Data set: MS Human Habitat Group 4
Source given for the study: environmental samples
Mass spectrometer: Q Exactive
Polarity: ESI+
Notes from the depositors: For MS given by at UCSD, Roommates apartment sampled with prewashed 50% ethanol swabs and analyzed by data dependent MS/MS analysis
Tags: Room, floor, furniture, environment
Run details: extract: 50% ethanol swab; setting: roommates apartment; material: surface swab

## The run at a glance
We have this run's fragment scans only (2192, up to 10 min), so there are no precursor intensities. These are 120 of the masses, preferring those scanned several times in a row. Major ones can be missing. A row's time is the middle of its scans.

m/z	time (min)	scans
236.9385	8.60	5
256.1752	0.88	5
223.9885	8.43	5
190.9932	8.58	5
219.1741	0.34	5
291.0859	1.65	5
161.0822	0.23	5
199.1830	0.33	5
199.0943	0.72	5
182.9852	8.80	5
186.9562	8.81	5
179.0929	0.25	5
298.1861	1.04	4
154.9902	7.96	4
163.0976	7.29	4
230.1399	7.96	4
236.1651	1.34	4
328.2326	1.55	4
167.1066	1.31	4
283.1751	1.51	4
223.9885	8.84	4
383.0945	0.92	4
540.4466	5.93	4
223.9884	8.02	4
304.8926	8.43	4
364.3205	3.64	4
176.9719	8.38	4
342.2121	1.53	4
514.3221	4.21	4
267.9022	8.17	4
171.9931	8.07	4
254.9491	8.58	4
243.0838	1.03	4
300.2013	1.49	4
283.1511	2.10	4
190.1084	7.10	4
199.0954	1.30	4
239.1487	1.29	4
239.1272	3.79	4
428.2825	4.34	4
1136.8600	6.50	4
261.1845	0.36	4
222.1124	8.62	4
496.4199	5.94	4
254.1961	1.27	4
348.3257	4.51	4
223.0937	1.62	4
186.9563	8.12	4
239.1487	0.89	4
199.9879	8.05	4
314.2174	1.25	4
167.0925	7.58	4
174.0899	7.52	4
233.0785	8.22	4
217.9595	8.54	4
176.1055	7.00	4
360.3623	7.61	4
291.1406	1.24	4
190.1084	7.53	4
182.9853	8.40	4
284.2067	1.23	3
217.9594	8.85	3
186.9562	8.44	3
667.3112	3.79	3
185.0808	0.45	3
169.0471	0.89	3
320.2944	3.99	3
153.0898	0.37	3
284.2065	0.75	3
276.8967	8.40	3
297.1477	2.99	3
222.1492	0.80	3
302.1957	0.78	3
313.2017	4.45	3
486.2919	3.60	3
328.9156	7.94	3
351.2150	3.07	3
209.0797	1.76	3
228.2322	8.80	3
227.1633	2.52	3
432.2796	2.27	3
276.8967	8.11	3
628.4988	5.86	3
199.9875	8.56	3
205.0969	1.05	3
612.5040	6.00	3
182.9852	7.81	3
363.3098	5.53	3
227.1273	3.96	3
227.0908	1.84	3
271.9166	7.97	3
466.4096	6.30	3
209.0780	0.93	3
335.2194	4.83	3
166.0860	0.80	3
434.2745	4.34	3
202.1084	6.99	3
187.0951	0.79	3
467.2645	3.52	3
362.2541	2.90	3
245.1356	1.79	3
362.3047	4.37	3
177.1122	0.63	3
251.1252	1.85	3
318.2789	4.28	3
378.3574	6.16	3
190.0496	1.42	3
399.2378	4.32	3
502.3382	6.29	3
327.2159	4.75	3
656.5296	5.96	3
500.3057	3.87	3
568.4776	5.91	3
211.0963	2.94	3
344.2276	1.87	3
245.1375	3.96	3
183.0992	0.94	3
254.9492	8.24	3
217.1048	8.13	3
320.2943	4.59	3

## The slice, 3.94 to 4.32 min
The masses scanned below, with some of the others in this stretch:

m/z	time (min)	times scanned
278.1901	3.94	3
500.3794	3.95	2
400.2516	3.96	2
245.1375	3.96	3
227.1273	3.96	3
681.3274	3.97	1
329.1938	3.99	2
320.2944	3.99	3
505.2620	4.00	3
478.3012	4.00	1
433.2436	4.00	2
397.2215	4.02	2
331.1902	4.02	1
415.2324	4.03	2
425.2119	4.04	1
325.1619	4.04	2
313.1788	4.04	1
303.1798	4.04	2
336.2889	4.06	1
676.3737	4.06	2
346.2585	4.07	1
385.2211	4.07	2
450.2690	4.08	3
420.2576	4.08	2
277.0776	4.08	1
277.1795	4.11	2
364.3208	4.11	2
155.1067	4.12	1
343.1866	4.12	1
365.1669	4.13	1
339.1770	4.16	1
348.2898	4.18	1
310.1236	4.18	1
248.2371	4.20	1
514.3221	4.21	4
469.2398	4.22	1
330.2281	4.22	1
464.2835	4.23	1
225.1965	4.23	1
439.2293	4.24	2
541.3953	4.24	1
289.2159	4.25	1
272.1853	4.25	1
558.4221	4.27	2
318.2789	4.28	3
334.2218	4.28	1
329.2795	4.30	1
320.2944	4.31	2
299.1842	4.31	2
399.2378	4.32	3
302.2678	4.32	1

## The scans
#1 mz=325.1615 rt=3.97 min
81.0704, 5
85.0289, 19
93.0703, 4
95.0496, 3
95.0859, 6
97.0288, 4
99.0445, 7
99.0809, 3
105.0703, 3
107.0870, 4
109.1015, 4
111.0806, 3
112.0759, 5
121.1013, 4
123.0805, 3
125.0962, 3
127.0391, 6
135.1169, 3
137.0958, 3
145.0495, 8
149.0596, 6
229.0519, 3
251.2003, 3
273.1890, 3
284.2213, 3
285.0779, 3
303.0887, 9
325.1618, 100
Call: Ion formula C15H26NaO6+; adduct and structure open. This ion alone may not settle the call. Estimated probability 0.98.
Annotated peaks:
325.1618 C15H26NaO6+ (precursor)
149.0596 C9H9O2+
145.0495 C6H9O4+
137.0958 C9H13O+
135.1169 C10H15+
127.0391 C6H7O3+
125.0962 C8H13O+
123.0805 C8H11O+
121.1013 C9H13+
111.0806 C7H11O+
109.1015 C8H13+
105.0703 C8H9+
99.0809 C6H11O+
99.0445 C5H7O2+
97.0288 C5H5O2+
95.0859 C7H11+
95.0496 C6H7O+
93.0703 C7H9+
85.0289 C4H5O2+
81.0704 C6H9+

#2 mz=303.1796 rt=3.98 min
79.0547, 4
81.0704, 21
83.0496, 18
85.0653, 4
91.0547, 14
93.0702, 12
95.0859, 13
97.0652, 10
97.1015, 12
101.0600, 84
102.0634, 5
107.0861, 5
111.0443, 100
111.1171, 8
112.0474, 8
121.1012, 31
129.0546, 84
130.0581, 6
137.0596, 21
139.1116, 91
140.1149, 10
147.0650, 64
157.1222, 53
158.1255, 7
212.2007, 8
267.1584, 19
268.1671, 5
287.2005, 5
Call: Ion formula C15H27O6+; adduct and structure open. Estimated probability 1.00.
Annotated peaks:
267.1584 C15H23O4+ (2 H2O lost)
157.1222 C9H17O2+
147.0650 C6H11O4+
139.1116 C9H15O+
137.0596 C8H9O2+
129.0546 C6H9O3+
121.1012 C9H13+
111.1171 C8H15+
111.0443 C6H7O2+
107.0861 C8H11+
101.0600 C5H9O2+
97.1015 C7H13+
97.0652 C6H9O+
95.0859 C7H11+
93.0702 C7H9+
91.0547 C7H7+
85.0653 C5H9O+
83.0496 C5H7O+
81.0704 C6H9+
79.0547 C6H7+

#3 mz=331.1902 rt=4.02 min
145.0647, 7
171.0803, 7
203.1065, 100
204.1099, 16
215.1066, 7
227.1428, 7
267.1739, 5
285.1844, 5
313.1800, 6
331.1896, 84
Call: Tentatively 15-Hydroxy-7-oxodehydroabietic acid, CC(C)(O)c1ccc2c(c1)C(=O)CC1C(C)(C(=O)O)CCCC21C or a related isomer (C20H26O4, [M+H]+). Estimated probability 0.56.
Annotated peaks:
331.1896 C20H27O4+ (precursor)
313.1800 C20H25O3+ (H2O lost)
285.1844 C19H25O2+ (CH2O2 lost)
267.1739 C19H23O+ (CH2O2 + H2O lost)
227.1428 C16H19O+
215.1066 C14H15O2+
203.1065 C13H15O2+
171.0803 C12H11O+
145.0647 C10H9O+
Candidates for C20H26O4 [M+H]+, with the chance of each:
15-Hydroxy-7-oxodehydroabietic acid, CC(C)(O)c1ccc2c(c1)C(=O)CC1C(C)(C(=O)O)CCCC21C, p=39%
none of these, p=61%

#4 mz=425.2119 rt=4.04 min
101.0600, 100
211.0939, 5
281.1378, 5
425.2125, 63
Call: Ion C20H34NaO8+, likely [M+Na]+ of C20H34O8; structure open. Estimated probability 0.74.
Annotated peaks:
425.2125 C20H34NaO8+ (precursor)
281.1378 C15H21O5+
211.0939 C9H16NaO4+
101.0600 C5H9O2+
Candidates for C20H34O8 [M+Na]+, with the chance of each:
Botcinolide, CCCCC(O)C=CC(=O)OC1C(C)OC(=O)C(C)C(O)C(C)(O)C(O)C1C, p=22%
none of these, p=78%

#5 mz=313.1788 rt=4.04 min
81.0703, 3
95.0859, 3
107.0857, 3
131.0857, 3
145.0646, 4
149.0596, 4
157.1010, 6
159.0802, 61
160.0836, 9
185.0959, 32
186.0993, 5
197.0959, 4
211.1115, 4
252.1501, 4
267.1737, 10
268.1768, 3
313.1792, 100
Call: Elutes with scan 3, and the two masses fit one molecule, C20H26O4, as [M+H]+ there and [M+H-H2O]+ here. So this ion is probably C20H25O3+.
Annotated peaks:
313.1792 C20H25O3+ (precursor)
267.1737 C19H23O+ (CH2O2 lost)
211.1115 C15H15O+
197.0959 C14H13O+
185.0959 C13H13O+
159.0802 C11H11O+
157.1010 C12H13+
149.0596 C9H9O2+
145.0646 C10H9O+
131.0857 C10H11+
107.0857 C8H11+
95.0859 C7H11+
81.0703 C6H9+
Candidates, with the chance of each:
C=C(C)c1ccc2c(c1)C(=O)CC1C(C)(C(=O)O)CCCC21C as [M+H]+ (in silico), p=9%
15-Hydroxy-7-oxodehydroabietic acid, CC(C)(O)c1ccc2c(c1)C(=O)CC1C(C)(C(=O)O)CCCC21C as [M+H-H2O]+, p=8%
none of these, p=83%

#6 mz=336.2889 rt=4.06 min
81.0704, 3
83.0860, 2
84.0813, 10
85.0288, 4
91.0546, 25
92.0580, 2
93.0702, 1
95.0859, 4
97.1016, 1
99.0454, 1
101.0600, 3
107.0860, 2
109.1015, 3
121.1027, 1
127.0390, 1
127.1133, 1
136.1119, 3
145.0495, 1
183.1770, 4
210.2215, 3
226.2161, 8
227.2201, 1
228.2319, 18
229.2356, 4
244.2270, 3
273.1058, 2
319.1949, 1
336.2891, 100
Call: Ion formula C21H38NO2+; adduct and structure open. Estimated probability 1.00. Likely class: Benzene and substituted derivatives.
Annotated peaks:
336.2891 C21H38NO2+ (precursor)
244.2270 C14H30NO2+ (C7H8 lost)
228.2319 C14H30NO+
226.2161 C14H28NO+
210.2215 C14H28N+
136.1119 C9H14N+
109.1015 C8H13+
107.0860 C8H11+
101.0600 C5H9O2+
97.1016 C7H13+
95.0859 C7H11+
93.0702 C7H9+
91.0546 C7H7+
85.0288 C4H5O2+
84.0813 C5H10N+
83.0860 C6H11+
81.0704 C6H9+

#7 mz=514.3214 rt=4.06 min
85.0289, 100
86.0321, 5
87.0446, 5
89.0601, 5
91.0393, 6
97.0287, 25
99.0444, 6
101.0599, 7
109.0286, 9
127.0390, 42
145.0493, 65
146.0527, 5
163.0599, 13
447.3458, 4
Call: Best ion formula, uncertain: C23H48NO11+. Estimated probability 0.50.
Annotated peaks:
163.0599 C6H11O5+
145.0493 C6H9O4+
127.0390 C6H7O3+
109.0286 C6H5O2+
101.0599 C5H9O2+
99.0444 C5H7O2+
97.0287 C5H5O2+
91.0393 C3H7O3+
89.0601 C4H9O2+
87.0446 C4H7O2+
85.0289 C4H5O2+

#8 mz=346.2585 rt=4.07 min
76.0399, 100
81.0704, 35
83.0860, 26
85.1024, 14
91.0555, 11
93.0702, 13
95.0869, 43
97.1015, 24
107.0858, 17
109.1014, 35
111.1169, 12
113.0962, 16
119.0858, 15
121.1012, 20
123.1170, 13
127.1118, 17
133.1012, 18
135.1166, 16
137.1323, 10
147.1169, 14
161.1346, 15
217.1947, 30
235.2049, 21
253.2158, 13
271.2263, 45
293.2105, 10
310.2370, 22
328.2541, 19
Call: Ion C18H36NO5+, likely [M+H]+ of C18H35NO5; structure open. Estimated probability 0.99. Likely class: Carboxylic acids and derivatives.
Annotated peaks:
310.2370 C18H32NO3+ (2 H2O lost)
293.2105 C18H29O3+ (2 H2O + NH3 lost)
271.2263 C16H31O3+ (C2H5NO2 lost)
253.2158 C16H29O2+ (C2H7NO3 lost)
235.2049 C16H27O+
217.1947 C16H25+
147.1169 C11H15+
137.1323 C10H17+
135.1166 C10H15+
127.1118 C8H15O+
123.1170 C9H15+
121.1012 C9H13+
119.0858 C9H11+
113.0962 C7H13O+
111.1169 C8H15+
109.1014 C8H13+
107.0858 C8H11+
97.1015 C7H13+
93.0702 C7H9+
83.0860 C6H11+
81.0704 C6H9+
76.0399 C2H6NO2+

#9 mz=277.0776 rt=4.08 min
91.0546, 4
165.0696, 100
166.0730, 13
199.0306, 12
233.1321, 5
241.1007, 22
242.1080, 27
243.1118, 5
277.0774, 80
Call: Tentatively (2-Chlorophenyl)diphenylmethanol, OC(c1ccccc1)(c1ccccc1)c1ccccc1Cl (C19H15ClO, [M+H-H2O]+). Estimated probability 0.69. Likely class: Triphenyl compounds.
Annotated peaks:
277.0774 C19H14Cl+ (precursor)
241.1007 C19H13+ (HCl lost)
199.0306 C13H8Cl+ (C6H6 lost)
165.0696 C13H9+
91.0546 C7H7+
Candidates for C19H15ClO [M+H-H2O]+, with the chance of each:
(2-Chlorophenyl)diphenylmethanol, OC(c1ccccc1)(c1ccccc1)c1ccccc1Cl, p=69%
(4-chlorophenyl)-diphenylmethanol, OC(c1ccccc1)(c1ccccc1)c1ccc(Cl)cc1, p=3%
none of these, p=28%

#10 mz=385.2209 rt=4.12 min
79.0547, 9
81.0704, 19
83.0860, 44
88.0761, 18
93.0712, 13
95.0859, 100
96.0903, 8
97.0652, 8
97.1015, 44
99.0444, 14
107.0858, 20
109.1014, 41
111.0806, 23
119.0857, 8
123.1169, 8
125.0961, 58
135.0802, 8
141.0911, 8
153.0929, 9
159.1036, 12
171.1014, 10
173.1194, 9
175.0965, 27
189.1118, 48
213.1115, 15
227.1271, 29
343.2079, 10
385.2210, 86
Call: Best ion formula, uncertain: C20H33O7+. This ion alone may not settle the call. Estimated probability 0.85.
Annotated peaks:
385.2210 C20H33O7+ (precursor)
227.1271 C12H19O4+
213.1115 C11H17O4+
189.1118 C9H17O4+
175.0965 C8H15O4+
171.1014 C9H15O3+
141.0911 C8H13O2+
135.0802 C9H11O+
125.0961 C8H13O+
123.1169 C9H15+
119.0857 C9H11+
111.0806 C7H11O+
109.1014 C8H13+
107.0858 C8H11+
99.0444 C5H7O2+
97.1015 C7H13+
97.0652 C6H9O+
95.0859 C7H11+
83.0860 C6H11+
81.0704 C6H9+
79.0547 C6H7+

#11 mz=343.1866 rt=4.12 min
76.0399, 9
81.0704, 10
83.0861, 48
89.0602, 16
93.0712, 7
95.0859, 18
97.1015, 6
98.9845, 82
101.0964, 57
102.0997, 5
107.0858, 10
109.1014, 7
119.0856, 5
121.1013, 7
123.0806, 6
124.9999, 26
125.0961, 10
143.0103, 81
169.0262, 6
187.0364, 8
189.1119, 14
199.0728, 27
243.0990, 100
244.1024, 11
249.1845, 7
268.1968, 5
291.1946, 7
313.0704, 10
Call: Tentatively bis(2-butoxyethyl) 2-hydroxyethyl phosphate, CCCCOCCOP(=O)(OCCO)OCCOCCCC (C14H31O7P, [M+H]+). Estimated probability 0.60. Likely class: Organic phosphoric acids and derivatives.
Annotated peaks:
243.0990 C8H20O6P+
199.0728 C6H16O5P+
189.1119 C9H17O4+
187.0364 C4H12O6P+
169.0262 C4H10O5P+
143.0103 C2H8O5P+
125.0961 C8H13O+
124.9999 C2H6O4P+
123.0806 C8H11O+
121.1013 C9H13+
119.0856 C9H11+
109.1014 C8H13+
107.0858 C8H11+
101.0964 C6H13O+
98.9845 H4O4P+
97.1015 C7H13+
95.0859 C7H11+
89.0602 C4H9O2+
83.0861 C6H11+
81.0704 C6H9+
Candidates for C14H31O7P [M+H]+, with the chance of each:
bis(2-butoxyethyl) 2-hydroxyethyl phosphate, CCCCOCCOP(=O)(OCCO)OCCOCCCC, p=60%
CCCCOCCOCCOP(=O)(O)OCCOCCCC (in silico), p=5%
none of these, p=35%

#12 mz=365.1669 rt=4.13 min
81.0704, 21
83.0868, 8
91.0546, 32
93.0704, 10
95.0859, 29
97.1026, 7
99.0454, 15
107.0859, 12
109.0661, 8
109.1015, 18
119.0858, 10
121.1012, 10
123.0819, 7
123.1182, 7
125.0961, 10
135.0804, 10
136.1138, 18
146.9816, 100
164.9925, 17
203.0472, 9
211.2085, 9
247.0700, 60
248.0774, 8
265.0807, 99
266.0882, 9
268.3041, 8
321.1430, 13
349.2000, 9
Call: By mass alone: 135.0804 C9H11O+, 125.0961 C8H13O+, 121.1012 C9H13+, 119.0858 C9H11+, 109.1015 C8H13+, 107.0859 C8H11+, 95.0859 C7H11+, 93.0704 C7H9+, 91.0546 C7H7+, 81.0704 C6H9+. Formula: undetermined. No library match.

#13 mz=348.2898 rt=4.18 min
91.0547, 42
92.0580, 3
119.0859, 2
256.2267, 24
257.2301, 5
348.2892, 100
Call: Ion C22H38NO2+, likely [M]+ of C22H38NO2; structure open. Estimated probability 0.96.
Annotated peaks:
348.2892 C22H38NO2+ (precursor)
256.2267 C15H30NO2+ (C7H8 lost)
119.0859 C9H11+
91.0547 C7H7+
Candidates for C22H38NO2 [M]+, with the chance of each:
C[N+](C)(CCCCCCCCCCCCC(=O)O)Cc1ccccc1 (in silico), p=19%
none of these, p=81%

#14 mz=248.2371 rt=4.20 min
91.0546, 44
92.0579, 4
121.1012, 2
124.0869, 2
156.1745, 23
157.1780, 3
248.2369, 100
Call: Ion C17H30N+, likely [M]+ of C17H30N; structure open. Estimated probability 0.71. Likely class: Benzene and substituted derivatives.
Annotated peaks:
248.2369 C17H30N+ (precursor)
156.1745 C10H22N+ (C7H8 lost)
121.1012 C9H13+
91.0546 C7H7+
Candidates for C17H30N [M]+, with the chance of each:
Benzyl-dimethyl-octylammonium, CCCCCCCC[N+](C)(C)Cc1ccccc1, p=20%
none of these, p=80%

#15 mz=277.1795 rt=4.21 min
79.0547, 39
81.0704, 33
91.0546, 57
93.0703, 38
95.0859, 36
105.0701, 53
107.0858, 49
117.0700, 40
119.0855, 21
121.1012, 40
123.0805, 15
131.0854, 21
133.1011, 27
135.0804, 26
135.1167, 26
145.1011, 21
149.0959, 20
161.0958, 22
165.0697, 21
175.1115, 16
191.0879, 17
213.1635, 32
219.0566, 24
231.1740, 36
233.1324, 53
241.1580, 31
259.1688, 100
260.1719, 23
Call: Level 3: related to the [M+H]+ ion of 8-[3-oxo-2-[(E)-pent-2-enyl]cyclopenten-1-yl]octanoic acid, CCC=CCC1=C(CCCCCCCC(=O)O)CCC1=O, with -CH4 (-16.0313 Da). That gives C17H24O3 ([M+H]+). Treat the relationship as a lead only.
Annotated peaks:
259.1688 C17H23O2+ (H2O lost)
241.1580 C17H21O+ (2 H2O lost)
231.1740 C16H23O+ (CH2O2 lost)
175.1115 C12H15O+
161.0958 C11H13O+
149.0959 C10H13O+
145.1011 C11H13+
135.1167 C10H15+
135.0804 C9H11O+
131.0854 C10H11+
123.0805 C8H11O+
121.1012 C9H13+
119.0855 C9H11+
117.0700 C9H9+
107.0858 C8H11+
105.0701 C8H9+
95.0859 C7H11+
93.0703 C7H9+
91.0546 C7H7+
81.0704 C6H9+
79.0547 C6H7+

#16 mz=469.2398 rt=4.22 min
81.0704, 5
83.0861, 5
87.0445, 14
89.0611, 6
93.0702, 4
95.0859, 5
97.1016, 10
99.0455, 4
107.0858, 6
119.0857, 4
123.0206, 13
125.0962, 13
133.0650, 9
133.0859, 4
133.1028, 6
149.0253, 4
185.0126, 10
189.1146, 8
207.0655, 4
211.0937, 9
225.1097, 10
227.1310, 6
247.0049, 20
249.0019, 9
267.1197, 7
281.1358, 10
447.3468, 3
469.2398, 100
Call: Ion C22H38NaO9+, likely [M+Na]+ of C22H38O9; structure open. This scan alone may not settle the call. Estimated probability 0.83.
Annotated peaks:
469.2398 C22H38NaO9+ (precursor)
281.1358 C13H22NaO5+
267.1197 C12H20NaO5+
225.1097 C10H18NaO4+
211.0937 C9H16NaO4+
207.0655 C11H11O4+
133.0650 C9H9O+
125.0962 C8H13O+
119.0857 C9H11+
107.0858 C8H11+
97.1016 C7H13+
95.0859 C7H11+
93.0702 C7H9+
87.0445 C4H7O2+
83.0861 C6H11+
81.0704 C6H9+

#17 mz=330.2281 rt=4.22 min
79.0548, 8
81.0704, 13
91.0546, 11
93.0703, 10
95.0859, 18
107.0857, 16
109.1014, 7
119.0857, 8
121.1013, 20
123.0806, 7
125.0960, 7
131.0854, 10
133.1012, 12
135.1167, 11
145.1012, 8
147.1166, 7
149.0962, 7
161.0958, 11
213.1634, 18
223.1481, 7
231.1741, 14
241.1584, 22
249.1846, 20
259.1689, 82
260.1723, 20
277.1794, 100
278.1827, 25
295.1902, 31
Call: Ion C17H32NO5+, likely [M+NH4]+ of C17H28O5; structure open. Estimated probability 0.87.
Annotated peaks:
295.1902 C17H27O4+ (H2O + NH3 lost)
277.1794 C17H25O3+ (2 H2O + NH3 lost)
259.1689 C17H23O2+
249.1846 C16H25O2+
241.1584 C17H21O+
231.1741 C16H23O+
213.1634 C16H21+
161.0958 C11H13O+
149.0962 C10H13O+
147.1166 C11H15+
145.1012 C11H13+
135.1167 C10H15+
131.0854 C10H11+
125.0960 C8H13O+
123.0806 C8H11O+
121.1013 C9H13+
119.0857 C9H11+
109.1014 C8H13+
107.0857 C8H11+
95.0859 C7H11+
93.0703 C7H9+
91.0546 C7H7+
81.0704 C6H9+
79.0548 C6H7+

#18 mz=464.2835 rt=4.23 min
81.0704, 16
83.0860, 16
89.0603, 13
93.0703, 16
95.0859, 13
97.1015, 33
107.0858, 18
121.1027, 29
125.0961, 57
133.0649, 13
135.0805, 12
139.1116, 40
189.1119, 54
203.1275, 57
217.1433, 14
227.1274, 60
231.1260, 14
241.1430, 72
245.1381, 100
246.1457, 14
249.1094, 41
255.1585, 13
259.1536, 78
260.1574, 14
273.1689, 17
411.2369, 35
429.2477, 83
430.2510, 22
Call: Elutes with scan 16, and the two masses fit one molecule, C22H38O9, as [M+Na]+ there and [M+NH4]+ here. The ion is then C22H42NO9+.
Annotated peaks:
429.2477 C22H37O8+ (H2O + NH3 lost)
411.2369 C22H35O7+ (2 H2O + NH3 lost)
273.1689 C14H25O5+
259.1536 C13H23O5+
255.1585 C14H23O4+
245.1381 C12H21O5+
241.1430 C13H21O4+
231.1260 C14H17NO2+•
227.1274 C12H19O4+
217.1433 C11H21O4+
203.1275 C10H19O4+
189.1119 C9H17O4+
139.1116 C9H15O+
135.0805 C9H11O+
133.0649 C9H9O+
125.0961 C8H13O+
107.0858 C8H11+
97.1015 C7H13+
95.0859 C7H11+
93.0703 C7H9+
89.0603 C4H9O2+
83.0860 C6H11+
81.0704 C6H9+

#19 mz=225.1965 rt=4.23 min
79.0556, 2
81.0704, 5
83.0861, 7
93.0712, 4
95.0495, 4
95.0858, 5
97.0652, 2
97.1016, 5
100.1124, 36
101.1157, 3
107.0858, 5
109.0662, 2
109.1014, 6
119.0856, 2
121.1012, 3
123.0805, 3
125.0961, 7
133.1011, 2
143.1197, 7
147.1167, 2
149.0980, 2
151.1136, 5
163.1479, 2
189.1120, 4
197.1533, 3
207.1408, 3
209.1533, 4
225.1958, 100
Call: Tentatively Dicyclohexylurea, O=C(NC1CCCCC1)NC1CCCCC1 (C13H24N2O, [M+H]+). Estimated probability 0.61.
Annotated peaks:
225.1958 C13H25N2O+ (precursor)
163.1479 C12H19+ (CH6N2O lost)
147.1167 C11H15+
125.0961 C8H13O+
123.0805 C8H11O+
121.1012 C9H13+
119.0856 C9H11+
109.1014 C8H13+
107.0858 C8H11+
100.1124 C6H14N+
97.1016 C7H13+
97.0652 C6H9O+
95.0858 C7H11+
95.0495 C6H7O+
83.0861 C6H11+
81.0704 C6H9+
Candidates for C13H24N2O [M+H]+, with the chance of each:
Dicyclohexylurea, O=C(NC1CCCCC1)NC1CCCCC1, p=61%
none of these, p=39%

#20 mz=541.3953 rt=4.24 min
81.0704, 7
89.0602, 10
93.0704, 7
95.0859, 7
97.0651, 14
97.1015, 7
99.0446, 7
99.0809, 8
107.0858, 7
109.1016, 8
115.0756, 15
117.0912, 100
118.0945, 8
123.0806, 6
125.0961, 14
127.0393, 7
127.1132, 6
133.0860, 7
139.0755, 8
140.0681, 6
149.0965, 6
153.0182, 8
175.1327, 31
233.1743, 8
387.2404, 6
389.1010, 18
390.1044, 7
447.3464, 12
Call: Tentatively PPG (9), CC(O)COC(C)COC(C)COC(C)COC(C)COC(C)COC(C)COC(C)COC(C)CO or a related isomer (C27H56O10, [M+H]+). Estimated probability 0.65.
Annotated peaks:
233.1743 C12H25O4+
175.1327 C9H19O3+
153.0182 C7H5O4+
149.0965 C10H13O+
139.0755 C8H11O2+
127.0393 C6H7O3+
125.0961 C8H13O+
123.0806 C8H11O+
117.0912 C6H13O2+
115.0756 C6H11O2+
109.1016 C8H13+
107.0858 C8H11+
99.0809 C6H11O+
99.0446 C5H7O2+
97.1015 C7H13+
97.0651 C6H9O+
95.0859 C7H11+
93.0704 C7H9+
89.0602 C4H9O2+
81.0704 C6H9+
Candidates for C27H56O10 [M+H]+, with the chance of each:
PPG (9), CC(O)COC(C)COC(C)COC(C)COC(C)COC(C)COC(C)COC(C)COC(C)CO, p=32%
none of these, p=68%

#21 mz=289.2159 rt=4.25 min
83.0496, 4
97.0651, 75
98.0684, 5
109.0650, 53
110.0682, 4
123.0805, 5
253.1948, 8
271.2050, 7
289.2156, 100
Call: Putatively Testosterone (C19H28O2, [M+H]+): C1CC2C(CCC3=CC(=O)CCC32C)C2CCC(O)C12C A positional isomer or stereoisomer could give the same spectrum. Class: Lipids and lipid-like molecules / Steroids and steroid derivatives.
Annotated peaks:
289.2156 C19H29O2+ (precursor)
271.2050 C19H27O+ (H2O lost)
253.1948 C19H25+ (2 H2O lost)
123.0805 C8H11O+
109.0650 C7H9O+
97.0651 C6H9O+
83.0496 C5H7O+

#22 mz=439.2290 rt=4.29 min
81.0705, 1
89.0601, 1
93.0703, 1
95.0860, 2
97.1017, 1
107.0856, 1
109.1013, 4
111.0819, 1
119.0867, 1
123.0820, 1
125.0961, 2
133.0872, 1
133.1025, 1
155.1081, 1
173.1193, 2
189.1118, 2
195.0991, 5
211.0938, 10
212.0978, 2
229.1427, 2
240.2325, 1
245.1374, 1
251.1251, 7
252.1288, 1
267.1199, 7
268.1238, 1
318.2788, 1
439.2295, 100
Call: Ion C21H36NaO8+, likely [M+Na]+ of C21H36O8; structure open. Estimated probability 0.97.
Annotated peaks:
439.2295 C21H36NaO8+ (precursor)
267.1199 C12H20NaO5+
251.1251 C12H20NaO4+
229.1427 C12H21O4+
211.0938 C9H16NaO4+
195.0991 C9H16NaO3+
189.1118 C9H17O4+
125.0961 C8H13O+
109.1013 C8H13+
107.0856 C8H11+
97.1017 C7H13+
95.0860 C7H11+
93.0703 C7H9+
89.0601 C4H9O2+
81.0705 C6H9+

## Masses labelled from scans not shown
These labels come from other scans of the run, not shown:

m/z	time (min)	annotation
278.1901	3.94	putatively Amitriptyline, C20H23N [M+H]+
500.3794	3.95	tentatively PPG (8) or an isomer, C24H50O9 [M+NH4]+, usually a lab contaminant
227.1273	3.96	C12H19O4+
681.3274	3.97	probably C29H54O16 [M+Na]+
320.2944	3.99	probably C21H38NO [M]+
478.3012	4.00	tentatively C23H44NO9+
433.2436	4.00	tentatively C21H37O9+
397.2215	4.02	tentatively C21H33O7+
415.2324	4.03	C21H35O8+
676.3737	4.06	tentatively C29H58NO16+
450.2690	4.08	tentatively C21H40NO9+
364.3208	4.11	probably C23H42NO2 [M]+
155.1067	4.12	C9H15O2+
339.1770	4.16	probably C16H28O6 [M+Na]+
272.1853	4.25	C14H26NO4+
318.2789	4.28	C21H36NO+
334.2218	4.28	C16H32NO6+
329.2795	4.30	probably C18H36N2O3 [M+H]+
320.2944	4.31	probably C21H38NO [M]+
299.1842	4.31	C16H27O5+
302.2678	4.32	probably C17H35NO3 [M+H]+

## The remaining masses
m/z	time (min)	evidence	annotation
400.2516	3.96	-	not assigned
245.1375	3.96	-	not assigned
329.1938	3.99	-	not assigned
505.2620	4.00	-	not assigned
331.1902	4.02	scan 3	tentatively 15-Hydroxy-7-oxodehydroabietic acid or an isomer, C20H26O4 [M+H]+
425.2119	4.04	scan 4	probably C20H34O8 [M+Na]+
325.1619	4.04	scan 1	probably C15H26NaO6+
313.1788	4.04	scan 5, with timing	probably [M+H-H2O]+ of the molecule that gives 331.1902 (tentatively 15-Hydroxy-7-oxodehydroabietic acid or an isomer)
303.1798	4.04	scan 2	C15H27O6+
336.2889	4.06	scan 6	C21H38NO2+
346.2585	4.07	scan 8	probably C18H35NO5 [M+H]+
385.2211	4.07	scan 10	tentatively C20H33O7+
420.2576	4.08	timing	probably [M+NH4]+ of the molecule that gives 425.2119 (C20H34O8)
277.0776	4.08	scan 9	tentatively (2-Chlorophenyl)diphenylmethanol, C19H15ClO [M+H-H2O]+
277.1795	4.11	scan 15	probably C17H24O3 [M+H]+
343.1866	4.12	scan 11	tentatively bis(2-butoxyethyl) 2-hydroxyethyl phosphate, C14H31O7P [M+H]+, usually a lab contaminant
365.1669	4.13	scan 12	not assigned
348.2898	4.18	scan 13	probably C22H38NO2 [M]+
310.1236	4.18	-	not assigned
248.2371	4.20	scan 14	probably C17H30N [M]+
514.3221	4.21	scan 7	tentatively C23H48NO11+
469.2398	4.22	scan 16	probably C22H38O9 [M+Na]+
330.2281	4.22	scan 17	probably C17H28O5 [M+NH4]+
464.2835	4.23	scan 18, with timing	probably [M+NH4]+ of the molecule that gives 469.2398 (C22H38O9)
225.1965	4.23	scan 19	tentatively Dicyclohexylurea, C13H24N2O [M+H]+, usually a lab contaminant
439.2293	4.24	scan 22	probably C21H36O8 [M+Na]+
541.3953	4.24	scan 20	tentatively PPG (9) or an isomer, C27H56O10 [M+H]+, usually a lab contaminant
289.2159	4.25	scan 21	putatively Testosterone, C19H28O2 [M+H]+
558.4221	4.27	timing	probably [M+NH4]+ of the molecule that gives 541.3953 (tentatively PPG (9) or an isomer), usually a lab contaminant
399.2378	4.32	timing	probably [M+H-H2O]+ of the molecule that gives 439.2293 (C21H36O8)

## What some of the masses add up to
- At 4.02 min, 2 masses probably come from one molecule, tentatively 15-Hydroxy-7-oxodehydroabietic acid or an isomer (C20H26O4): 331.1902 [M+H]+ and 313.1788 [M+H-H2O]+.
- At 4.04 min, 2 masses probably come from one molecule, C20H34O8: 425.2119 [M+Na]+ and 420.2576 [M+NH4]+.
- At 4.22 min, 2 masses probably come from one molecule, C22H38O9: 469.2398 [M+Na]+ and 464.2835 [M+NH4]+.
- At 4.24 min, 2 masses probably come from one molecule, C21H36O8: 439.2293 [M+Na]+ and 399.2378 [M+H-H2O]+.
- At 4.24 min, 2 masses probably come from one molecule, tentatively PPG (9) or an isomer (C27H56O10), usually a lab contaminant: 541.3953 [M+H]+ and 558.4221 [M+NH4]+.